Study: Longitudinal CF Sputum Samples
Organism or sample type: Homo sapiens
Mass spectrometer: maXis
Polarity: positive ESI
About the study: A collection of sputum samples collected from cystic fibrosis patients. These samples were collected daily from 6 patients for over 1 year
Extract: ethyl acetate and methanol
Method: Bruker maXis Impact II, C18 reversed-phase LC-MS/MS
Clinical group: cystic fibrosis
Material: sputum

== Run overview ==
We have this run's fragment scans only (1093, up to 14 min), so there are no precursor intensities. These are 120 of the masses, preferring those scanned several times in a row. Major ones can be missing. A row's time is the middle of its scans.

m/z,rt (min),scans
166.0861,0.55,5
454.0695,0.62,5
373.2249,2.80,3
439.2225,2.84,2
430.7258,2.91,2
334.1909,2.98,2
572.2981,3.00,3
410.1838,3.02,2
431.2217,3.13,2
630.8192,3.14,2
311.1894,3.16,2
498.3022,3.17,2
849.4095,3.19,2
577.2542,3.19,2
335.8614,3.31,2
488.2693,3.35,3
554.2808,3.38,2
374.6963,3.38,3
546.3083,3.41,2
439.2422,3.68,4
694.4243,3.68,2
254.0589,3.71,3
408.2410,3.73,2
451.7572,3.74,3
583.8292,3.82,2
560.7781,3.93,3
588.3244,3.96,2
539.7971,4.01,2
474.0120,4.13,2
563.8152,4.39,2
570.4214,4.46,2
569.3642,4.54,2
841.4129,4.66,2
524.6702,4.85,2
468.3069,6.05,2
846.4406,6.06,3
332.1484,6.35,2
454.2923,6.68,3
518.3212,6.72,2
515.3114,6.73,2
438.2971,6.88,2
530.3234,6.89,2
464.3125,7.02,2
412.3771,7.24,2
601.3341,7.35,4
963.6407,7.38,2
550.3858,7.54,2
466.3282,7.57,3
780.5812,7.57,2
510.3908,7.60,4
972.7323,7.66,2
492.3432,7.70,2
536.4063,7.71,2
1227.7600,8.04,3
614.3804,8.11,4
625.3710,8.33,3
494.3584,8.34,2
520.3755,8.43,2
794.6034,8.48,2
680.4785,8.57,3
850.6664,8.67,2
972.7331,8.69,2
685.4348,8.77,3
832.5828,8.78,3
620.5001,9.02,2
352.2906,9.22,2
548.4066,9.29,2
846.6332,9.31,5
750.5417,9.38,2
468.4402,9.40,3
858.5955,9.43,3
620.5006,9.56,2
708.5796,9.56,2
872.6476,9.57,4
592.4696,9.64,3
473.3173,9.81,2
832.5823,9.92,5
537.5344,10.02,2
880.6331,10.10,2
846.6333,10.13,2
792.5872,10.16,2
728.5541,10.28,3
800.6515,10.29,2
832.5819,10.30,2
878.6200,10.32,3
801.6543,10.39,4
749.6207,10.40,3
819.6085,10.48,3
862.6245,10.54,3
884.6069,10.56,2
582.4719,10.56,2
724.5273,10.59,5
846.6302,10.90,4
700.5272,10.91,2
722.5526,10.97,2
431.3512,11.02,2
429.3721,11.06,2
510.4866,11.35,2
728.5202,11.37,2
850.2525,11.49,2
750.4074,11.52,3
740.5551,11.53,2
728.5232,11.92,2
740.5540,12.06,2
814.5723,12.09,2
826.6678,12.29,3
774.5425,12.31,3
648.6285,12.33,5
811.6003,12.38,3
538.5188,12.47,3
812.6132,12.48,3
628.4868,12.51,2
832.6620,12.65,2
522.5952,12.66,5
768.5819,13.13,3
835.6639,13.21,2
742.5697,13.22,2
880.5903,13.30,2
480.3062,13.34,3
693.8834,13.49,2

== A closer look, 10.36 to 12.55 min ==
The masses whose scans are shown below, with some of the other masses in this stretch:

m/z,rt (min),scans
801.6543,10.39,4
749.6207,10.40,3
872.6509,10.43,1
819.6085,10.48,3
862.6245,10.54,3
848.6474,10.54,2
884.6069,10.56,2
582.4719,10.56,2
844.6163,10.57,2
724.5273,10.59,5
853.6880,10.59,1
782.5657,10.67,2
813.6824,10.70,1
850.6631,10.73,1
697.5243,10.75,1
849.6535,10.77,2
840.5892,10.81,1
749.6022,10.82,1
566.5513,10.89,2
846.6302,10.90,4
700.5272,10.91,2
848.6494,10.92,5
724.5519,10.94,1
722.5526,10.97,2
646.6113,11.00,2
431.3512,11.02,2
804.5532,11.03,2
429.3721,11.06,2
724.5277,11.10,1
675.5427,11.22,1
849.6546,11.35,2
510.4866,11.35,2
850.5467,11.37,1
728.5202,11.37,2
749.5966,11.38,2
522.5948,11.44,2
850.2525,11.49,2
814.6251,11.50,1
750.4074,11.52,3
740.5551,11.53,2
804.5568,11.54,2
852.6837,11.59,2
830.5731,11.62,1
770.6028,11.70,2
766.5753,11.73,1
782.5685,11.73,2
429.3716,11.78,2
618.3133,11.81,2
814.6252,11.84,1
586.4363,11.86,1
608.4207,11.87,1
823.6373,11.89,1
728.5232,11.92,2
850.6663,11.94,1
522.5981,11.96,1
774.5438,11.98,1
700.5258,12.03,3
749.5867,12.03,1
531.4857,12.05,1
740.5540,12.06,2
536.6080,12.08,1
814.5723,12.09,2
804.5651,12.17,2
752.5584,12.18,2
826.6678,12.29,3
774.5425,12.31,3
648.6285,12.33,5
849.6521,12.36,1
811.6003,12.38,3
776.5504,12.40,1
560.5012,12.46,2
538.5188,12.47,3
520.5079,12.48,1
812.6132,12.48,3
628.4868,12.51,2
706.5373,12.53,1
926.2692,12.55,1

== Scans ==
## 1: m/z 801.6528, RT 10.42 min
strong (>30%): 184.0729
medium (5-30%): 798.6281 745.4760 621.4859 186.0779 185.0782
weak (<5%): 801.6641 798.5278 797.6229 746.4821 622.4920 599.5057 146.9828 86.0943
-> Probably PC O-38:2, C46H90NO7P, as [M+H]+. The selected precursor is its M+1 isotope peak. (p = 0.72)

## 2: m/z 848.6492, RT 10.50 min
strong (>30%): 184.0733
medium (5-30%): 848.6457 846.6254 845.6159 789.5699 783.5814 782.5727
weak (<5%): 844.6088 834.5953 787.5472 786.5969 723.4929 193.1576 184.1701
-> Lipid: PC O-42:6 (C50H90NO7P, [M+H]+).

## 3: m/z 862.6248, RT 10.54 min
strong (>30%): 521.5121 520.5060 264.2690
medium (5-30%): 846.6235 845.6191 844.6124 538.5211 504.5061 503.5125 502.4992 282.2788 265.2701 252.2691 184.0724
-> Lipid Hex2Cer 18:1;O2/16:0 (C46H87NO13, [M+H]+), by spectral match. (dihexosylceramide).
Peak formulas, by exact mass: 845.6191 C46H87NO12+•; 844.6124 C46H86NO12+; 520.5060 C34H66NO2+; 502.4992 C34H64NO+; 282.2788 C18H36NO+; 264.2690 C18H34N+; 252.2691 C17H34N+

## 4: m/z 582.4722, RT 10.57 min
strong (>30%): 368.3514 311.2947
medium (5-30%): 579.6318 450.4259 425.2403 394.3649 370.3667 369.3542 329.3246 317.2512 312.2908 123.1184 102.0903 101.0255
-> Ranked ion formulas (unconfirmed): C34H64NO6+ 0.41. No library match.

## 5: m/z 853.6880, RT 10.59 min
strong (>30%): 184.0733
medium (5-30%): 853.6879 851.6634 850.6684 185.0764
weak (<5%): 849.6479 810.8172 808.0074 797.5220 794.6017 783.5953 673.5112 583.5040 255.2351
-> Tentatively the lipid PC O-42:4 (C50H94NO7P, [M+H]+). The selected precursor is its M+1 isotope peak. (p = 0.52)

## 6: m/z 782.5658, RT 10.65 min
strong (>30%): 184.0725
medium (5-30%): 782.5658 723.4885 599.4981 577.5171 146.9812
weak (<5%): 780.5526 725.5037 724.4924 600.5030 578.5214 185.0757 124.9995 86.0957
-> Tentative: PC 34:1 (C42H82NO8P, [M+Na]+). Only the total of carbons and double bonds is known. Compound class: phosphatidylcholine.
Peak formulas, by exact mass: 782.5658 C42H82NNaO8P+ precursor; 723.4885 C39H73NaO8P+; 599.4981 C37H68NaO4+; 146.9812 C2H5NaO4P+

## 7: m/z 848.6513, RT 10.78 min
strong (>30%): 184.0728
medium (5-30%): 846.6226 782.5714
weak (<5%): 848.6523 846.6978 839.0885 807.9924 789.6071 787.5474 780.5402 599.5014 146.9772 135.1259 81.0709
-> Likely formula C50H90NO7P ([M+H]+, ion C50H91NO7P+). (p = 0.94) Class: Glycerophospholipids.

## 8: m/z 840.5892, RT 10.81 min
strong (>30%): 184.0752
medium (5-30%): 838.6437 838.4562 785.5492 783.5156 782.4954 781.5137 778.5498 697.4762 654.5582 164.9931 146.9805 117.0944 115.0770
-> Tentatively the lipid PC 42:8 (C50H84NO8P, [M+H-H2O]+). (p = 0.58).
Peak formulas, by exact mass: 781.5137 C47H74O7P+; 778.5498 C48H77NO5P+

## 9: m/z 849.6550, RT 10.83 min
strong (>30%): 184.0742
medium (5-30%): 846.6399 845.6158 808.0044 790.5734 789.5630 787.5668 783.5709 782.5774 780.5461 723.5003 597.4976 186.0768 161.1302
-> Composition C50H91NO7P+; not identified further. The selected precursor is its M+1 isotope peak.

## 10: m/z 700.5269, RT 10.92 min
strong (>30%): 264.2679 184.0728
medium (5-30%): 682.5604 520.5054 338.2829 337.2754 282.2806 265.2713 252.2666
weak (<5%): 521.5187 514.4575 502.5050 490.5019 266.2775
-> Best ion formula, uncertain: C39H75NO7P+. (p = 0.63).
Peak formulas, by exact mass: 520.5054 C34H66NO2+; 338.2829 C24H36N+; 337.2754 C24H35N+•; 264.2679 C18H34N+

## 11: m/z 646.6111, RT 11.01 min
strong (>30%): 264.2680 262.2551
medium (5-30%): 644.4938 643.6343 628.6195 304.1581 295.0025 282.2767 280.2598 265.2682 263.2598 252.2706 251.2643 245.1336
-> Level 3: Cer 18:1;O2/24:2 | C42H79NO3 | [M+H]+.
Peak formulas, by exact mass: 264.2680 C18H34N+

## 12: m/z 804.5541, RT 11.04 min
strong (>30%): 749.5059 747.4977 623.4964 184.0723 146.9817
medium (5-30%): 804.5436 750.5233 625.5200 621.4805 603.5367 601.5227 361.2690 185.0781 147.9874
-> Likely formula C46H78NO8P ([M+H]+, ion C46H79NO8P+). (p = 0.75). Class: Glycerophospholipids. This scan alone may not settle the call.
Peak formulas, by exact mass: 804.5436 C46H79NO8P+ precursor; 750.5233 C46H73NO5P+; 749.5059 C43H74O8P+; 603.5367 C42H69NO+•; 601.5227 C42H67NO+•

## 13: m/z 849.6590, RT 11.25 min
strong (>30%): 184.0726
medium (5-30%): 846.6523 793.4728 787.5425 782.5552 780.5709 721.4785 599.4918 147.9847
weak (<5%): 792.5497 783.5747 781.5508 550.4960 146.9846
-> Tentatively the lipid PC O-42:6 (C50H90NO7P, [M+H]+). The selected precursor is its M+1 isotope peak. (p = 0.69)

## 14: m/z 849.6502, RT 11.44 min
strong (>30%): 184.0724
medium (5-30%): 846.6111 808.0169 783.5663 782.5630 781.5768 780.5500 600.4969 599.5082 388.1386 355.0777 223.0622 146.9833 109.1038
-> Tentatively the lipid PC O-42:6 (C50H90NO7P, [M+H]+). The selected precursor is its M+1 isotope peak. (p = 0.65)

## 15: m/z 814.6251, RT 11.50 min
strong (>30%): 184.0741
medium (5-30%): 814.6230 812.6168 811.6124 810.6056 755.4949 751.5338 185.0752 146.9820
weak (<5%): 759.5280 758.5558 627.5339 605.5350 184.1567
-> Best ion formula, uncertain: C46H87NO8P+. The selected precursor is its M+2 isotope peak.

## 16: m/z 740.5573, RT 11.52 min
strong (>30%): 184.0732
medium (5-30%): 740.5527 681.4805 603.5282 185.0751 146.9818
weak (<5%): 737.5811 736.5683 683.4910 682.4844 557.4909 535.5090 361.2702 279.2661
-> Composition C40H80NNaO7P+; not identified further. (p = 0.93). Class: Glycerophospholipids.
Peak formulas, by exact mass: 740.5527 C40H80NNaO7P+ precursor; 681.4805 C37H71NaO7P+; 603.5282 C37H72NaO4+; 535.5090 C35H67O3+; 146.9818 C2H5NaO4P+

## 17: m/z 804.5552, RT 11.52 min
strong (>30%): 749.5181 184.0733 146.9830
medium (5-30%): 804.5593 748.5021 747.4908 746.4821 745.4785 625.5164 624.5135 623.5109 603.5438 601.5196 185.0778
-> Probably PC 38:7, C46H78NO8P, as [M+H]+. This scan alone may not settle the call. (p = 0.75).
Peak formulas, by exact mass: 804.5593 C46H79NO8P+ precursor; 747.4908 C43H72O8P+; 745.4785 C43H70O8P+; 624.5135 C44H66NO+; 146.9830 C4H4O4P+

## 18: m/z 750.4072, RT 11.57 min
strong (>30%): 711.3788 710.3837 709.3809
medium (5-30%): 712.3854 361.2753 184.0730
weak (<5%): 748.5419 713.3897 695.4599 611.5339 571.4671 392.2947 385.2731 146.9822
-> Ranked ion formulas (unconfirmed): C39H60NO13+ 0.12. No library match.

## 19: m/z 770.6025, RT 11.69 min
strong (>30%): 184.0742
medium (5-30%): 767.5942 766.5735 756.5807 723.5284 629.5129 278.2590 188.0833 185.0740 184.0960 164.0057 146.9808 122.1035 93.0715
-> Likely formula C44H84NO7P ([M+H]+, ion C44H85NO7P+). (p = 0.99). Class: Glycerophospholipids.
Peak formulas, by exact mass: 184.0960 C9H14NO3+

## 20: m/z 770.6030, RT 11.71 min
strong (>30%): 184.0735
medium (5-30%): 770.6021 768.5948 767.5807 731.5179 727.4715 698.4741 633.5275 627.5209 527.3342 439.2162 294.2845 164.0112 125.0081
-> Level 3: PC O-36:3 | C44H84NO7P | [M+H]+. Only the total of carbons and double bonds is known.
Peak formulas, by exact mass: 164.0112 C4H7NO4P+

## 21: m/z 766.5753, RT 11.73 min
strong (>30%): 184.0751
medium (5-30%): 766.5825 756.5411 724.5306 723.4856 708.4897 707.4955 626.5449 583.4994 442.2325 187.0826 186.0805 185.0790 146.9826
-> Composition C44H81NO7P+; not identified further. (p = 0.90). Class: Glycerophospholipids.
Peak formulas, by exact mass: 707.4955 C41H72O7P+; 442.2325 C22H37NO6P+

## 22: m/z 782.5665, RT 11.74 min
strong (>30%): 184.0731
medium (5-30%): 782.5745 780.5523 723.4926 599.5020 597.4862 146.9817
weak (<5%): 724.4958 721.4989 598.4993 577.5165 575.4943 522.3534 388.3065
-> Composition C42H82NNaO8P+; not identified further. (p = 0.97). Class: Glycerophospholipids.
Peak formulas, by exact mass: 723.4926 C39H73NaO8P+; 146.9817 C2H5NaO4P+

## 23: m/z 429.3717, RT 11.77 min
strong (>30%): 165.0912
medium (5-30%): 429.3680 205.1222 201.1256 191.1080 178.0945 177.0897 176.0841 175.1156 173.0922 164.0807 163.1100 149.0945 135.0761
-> Composition C29H49O2+; not identified further. (p = 0.99).
Peak formulas, by exact mass: 429.3680 C29H49O2+ precursor; 205.1222 C13H17O2+; 177.0897 C11H13O2+; 165.0912 C10H13O2+

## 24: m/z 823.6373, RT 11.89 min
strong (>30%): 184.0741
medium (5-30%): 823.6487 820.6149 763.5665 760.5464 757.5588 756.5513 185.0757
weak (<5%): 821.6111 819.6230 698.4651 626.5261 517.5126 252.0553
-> Best ion formula, uncertain: C48H89NO7P+. The selected precursor is its M+1 isotope peak.

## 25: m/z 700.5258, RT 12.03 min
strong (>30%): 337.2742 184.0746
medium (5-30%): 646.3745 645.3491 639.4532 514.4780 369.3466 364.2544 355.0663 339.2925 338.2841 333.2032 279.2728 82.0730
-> Likely formula C39H74NO7P ([M+H]+, ion C39H75NO7P+). (p = 0.79). Class: Glycerophospholipids.
Peak formulas, by exact mass: 338.2841 C24H36N+; 337.2742 C21H37O3+

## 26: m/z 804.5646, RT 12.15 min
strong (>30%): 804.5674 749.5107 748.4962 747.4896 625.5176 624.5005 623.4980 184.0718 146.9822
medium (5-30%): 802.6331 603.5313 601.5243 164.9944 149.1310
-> No confident formula. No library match.

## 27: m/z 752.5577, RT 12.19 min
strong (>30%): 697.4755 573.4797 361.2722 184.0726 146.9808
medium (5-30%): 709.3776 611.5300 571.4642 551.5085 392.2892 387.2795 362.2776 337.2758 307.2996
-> Composition C43H79NO7P+; not identified further. (p = 0.91). Class: Glycerophospholipids.
Peak formulas, by exact mass: 392.2892 C24H40O4+•; 361.2722 C23H37O3+; 337.2758 C24H35N+•; 307.2996 C21H39O+

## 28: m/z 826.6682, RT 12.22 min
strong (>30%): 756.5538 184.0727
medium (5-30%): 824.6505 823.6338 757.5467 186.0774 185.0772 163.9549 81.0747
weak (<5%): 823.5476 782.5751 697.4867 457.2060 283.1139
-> Lipid: PC O-40:3 (C48H92NO7P, [M+H]+).

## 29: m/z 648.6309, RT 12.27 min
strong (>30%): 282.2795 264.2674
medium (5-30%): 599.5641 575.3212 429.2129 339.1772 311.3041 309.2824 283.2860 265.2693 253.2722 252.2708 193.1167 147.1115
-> Level 3: Cer 18:1;O2/24:1 | C42H81NO3 | [M+H]+. Double-bond positions are not determined.
Peak formulas, by exact mass: 282.2795 C18H36NO+; 264.2674 C18H34N+

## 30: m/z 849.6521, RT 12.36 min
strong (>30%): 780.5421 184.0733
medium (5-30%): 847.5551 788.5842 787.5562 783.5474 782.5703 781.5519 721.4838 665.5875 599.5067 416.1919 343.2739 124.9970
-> Best ion formula, uncertain: C50H91NO7P+. The selected precursor is its M+1 isotope peak.

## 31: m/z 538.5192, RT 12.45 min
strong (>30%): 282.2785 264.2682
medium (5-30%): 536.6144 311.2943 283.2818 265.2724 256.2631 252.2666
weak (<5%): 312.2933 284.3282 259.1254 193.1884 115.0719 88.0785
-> Level 3: Cer 18:1;O2/16:0 | C34H67NO3 | [M+H]+. Double-bond positions are not determined.
Peak formulas, by exact mass: 311.2943 C20H39O2+; 282.2785 C18H36NO+; 264.2682 C18H34N+; 256.2631 C16H34NO+; 252.2666 C17H34N+

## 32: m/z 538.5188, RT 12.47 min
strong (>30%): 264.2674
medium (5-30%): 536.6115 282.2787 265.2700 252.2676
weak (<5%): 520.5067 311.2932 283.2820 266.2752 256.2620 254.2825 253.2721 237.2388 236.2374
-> Fragments are those of a ceramide. Mass fits Cer 18:1;O2/16:0, C34H67NO3, as [M+H]+.
Peak formulas, by exact mass: 282.2787 C18H36NO+; 264.2674 C18H34N+; 256.2620 C16H34NO+; 252.2676 C17H34N+

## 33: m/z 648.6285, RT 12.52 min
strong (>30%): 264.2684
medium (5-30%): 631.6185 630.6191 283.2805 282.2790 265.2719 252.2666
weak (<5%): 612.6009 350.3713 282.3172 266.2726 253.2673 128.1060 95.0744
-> [M+H]+ of Cer 18:1;O2/24:1, C42H81NO3 (rule-based lipid annotation). Double-bond positions are not determined.
Peak formulas, by exact mass: 630.6191 C42H80NO2+; 282.2790 C18H36NO+; 264.2684 C18H34N+

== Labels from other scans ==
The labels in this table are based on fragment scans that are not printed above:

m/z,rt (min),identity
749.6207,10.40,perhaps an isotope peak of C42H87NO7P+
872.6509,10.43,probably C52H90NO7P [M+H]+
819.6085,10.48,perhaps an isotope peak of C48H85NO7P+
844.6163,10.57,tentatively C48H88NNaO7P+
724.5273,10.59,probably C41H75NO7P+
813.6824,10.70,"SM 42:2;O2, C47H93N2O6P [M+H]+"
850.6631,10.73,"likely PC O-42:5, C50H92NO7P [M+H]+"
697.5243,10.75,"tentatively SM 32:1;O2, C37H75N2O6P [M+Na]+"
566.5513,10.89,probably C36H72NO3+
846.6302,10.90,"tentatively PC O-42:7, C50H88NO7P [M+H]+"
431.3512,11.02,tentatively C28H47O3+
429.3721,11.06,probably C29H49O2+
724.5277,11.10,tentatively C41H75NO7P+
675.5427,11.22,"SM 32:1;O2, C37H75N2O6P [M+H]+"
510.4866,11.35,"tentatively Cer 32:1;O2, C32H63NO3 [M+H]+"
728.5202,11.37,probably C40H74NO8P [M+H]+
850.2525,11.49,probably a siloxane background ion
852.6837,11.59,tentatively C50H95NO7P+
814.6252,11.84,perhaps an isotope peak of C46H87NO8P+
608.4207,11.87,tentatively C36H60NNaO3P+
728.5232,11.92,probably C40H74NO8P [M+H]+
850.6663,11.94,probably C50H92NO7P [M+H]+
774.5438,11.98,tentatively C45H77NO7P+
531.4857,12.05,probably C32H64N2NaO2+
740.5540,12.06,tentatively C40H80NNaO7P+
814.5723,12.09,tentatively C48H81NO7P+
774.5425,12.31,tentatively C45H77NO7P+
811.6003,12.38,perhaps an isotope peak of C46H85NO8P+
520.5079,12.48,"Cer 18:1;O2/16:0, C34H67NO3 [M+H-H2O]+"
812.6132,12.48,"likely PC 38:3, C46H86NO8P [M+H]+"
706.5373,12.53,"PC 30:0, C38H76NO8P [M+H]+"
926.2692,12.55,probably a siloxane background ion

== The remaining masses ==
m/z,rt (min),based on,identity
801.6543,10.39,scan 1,perhaps an isotope peak of C46H91NO7P+
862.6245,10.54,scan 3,"putatively Hex2Cer 18:1;O2/16:0, C46H87NO13 [M+H]+"
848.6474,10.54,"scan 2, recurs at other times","PC O-42:6, C50H90NO7P [M+H]+ (perhaps background, or a peak's tail)"
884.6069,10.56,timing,probably [M+Na]+ of the molecule that gives 862.6245 (putatively Hex2Cer 18:1;O2/16:0)
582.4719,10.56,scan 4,not assigned
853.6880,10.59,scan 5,perhaps an isotope peak of C50H95NO7P+
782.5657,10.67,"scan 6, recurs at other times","tentatively PC 34:1 or an isomer, C42H82NO8P [M+Na]+ (perhaps background, or a peak's tail)"
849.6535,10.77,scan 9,perhaps an isotope peak of C50H91NO7P+
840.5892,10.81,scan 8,"tentatively PC 42:8, C50H84NO8P [M+H-H2O]+"
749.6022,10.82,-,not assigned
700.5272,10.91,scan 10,tentatively C39H75NO7P+
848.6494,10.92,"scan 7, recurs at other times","probably C50H90NO7P [M+H]+ (perhaps background, or a peak's tail)"
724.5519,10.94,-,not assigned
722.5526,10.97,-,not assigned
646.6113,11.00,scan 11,"Cer 18:1;O2/24:2, C42H79NO3 [M+H]+"
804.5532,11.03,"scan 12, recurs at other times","probably C46H78NO8P [M+H]+ (perhaps background, or a peak's tail)"
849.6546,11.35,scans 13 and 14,perhaps an isotope peak of C50H91NO7P+
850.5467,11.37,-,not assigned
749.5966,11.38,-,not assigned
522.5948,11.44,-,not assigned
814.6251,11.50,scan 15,perhaps an isotope peak of C46H87NO8P+
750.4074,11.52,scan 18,not assigned
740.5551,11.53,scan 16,C40H80NNaO7P+
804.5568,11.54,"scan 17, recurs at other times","likely PC 38:7, C46H78NO8P [M+H]+ (perhaps background, or a peak's tail)"
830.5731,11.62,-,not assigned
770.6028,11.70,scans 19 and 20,"PC O-36:3, C44H84NO7P [M+H]+"
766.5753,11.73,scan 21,C44H81NO7P+
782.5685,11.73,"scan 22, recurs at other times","C42H82NNaO8P+ (perhaps background, or a peak's tail)"
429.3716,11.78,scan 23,C29H49O2+
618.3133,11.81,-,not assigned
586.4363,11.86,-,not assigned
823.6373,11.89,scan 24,perhaps an isotope peak of C48H89NO7P+
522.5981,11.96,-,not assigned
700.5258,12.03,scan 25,probably C39H74NO7P [M+H]+
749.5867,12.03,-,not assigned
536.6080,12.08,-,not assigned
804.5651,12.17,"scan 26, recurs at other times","not assigned (perhaps background, or a peak's tail)"
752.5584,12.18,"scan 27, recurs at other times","C43H79NO7P+ (perhaps background, or a peak's tail)"
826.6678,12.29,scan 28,"PC O-40:3, C48H92NO7P [M+H]+"
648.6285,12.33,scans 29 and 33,"Cer 18:1;O2/24:1, C42H81NO3 [M+H]+"
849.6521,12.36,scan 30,perhaps an isotope peak of C50H91NO7P+
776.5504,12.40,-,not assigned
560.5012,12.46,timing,probably [M+Na]+ of the molecule that gives 538.5188 (Cer 18:1;O2/16:0)
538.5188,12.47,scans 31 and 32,"Cer 18:1;O2/16:0, C34H67NO3 [M+H]+"
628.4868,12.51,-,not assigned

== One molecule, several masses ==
- At 10.54 min, 2 masses probably come from one molecule, putatively Hex2Cer 18:1;O2/16:0 (C46H87NO13): 862.6245 [M+H]+ and 884.6069 [M+Na]+.
- At 12.47 min, 2 masses probably come from one molecule, Cer 18:1;O2/16:0 (C34H67NO3): 538.5188 [M+H]+ and 560.5012 [M+Na]+.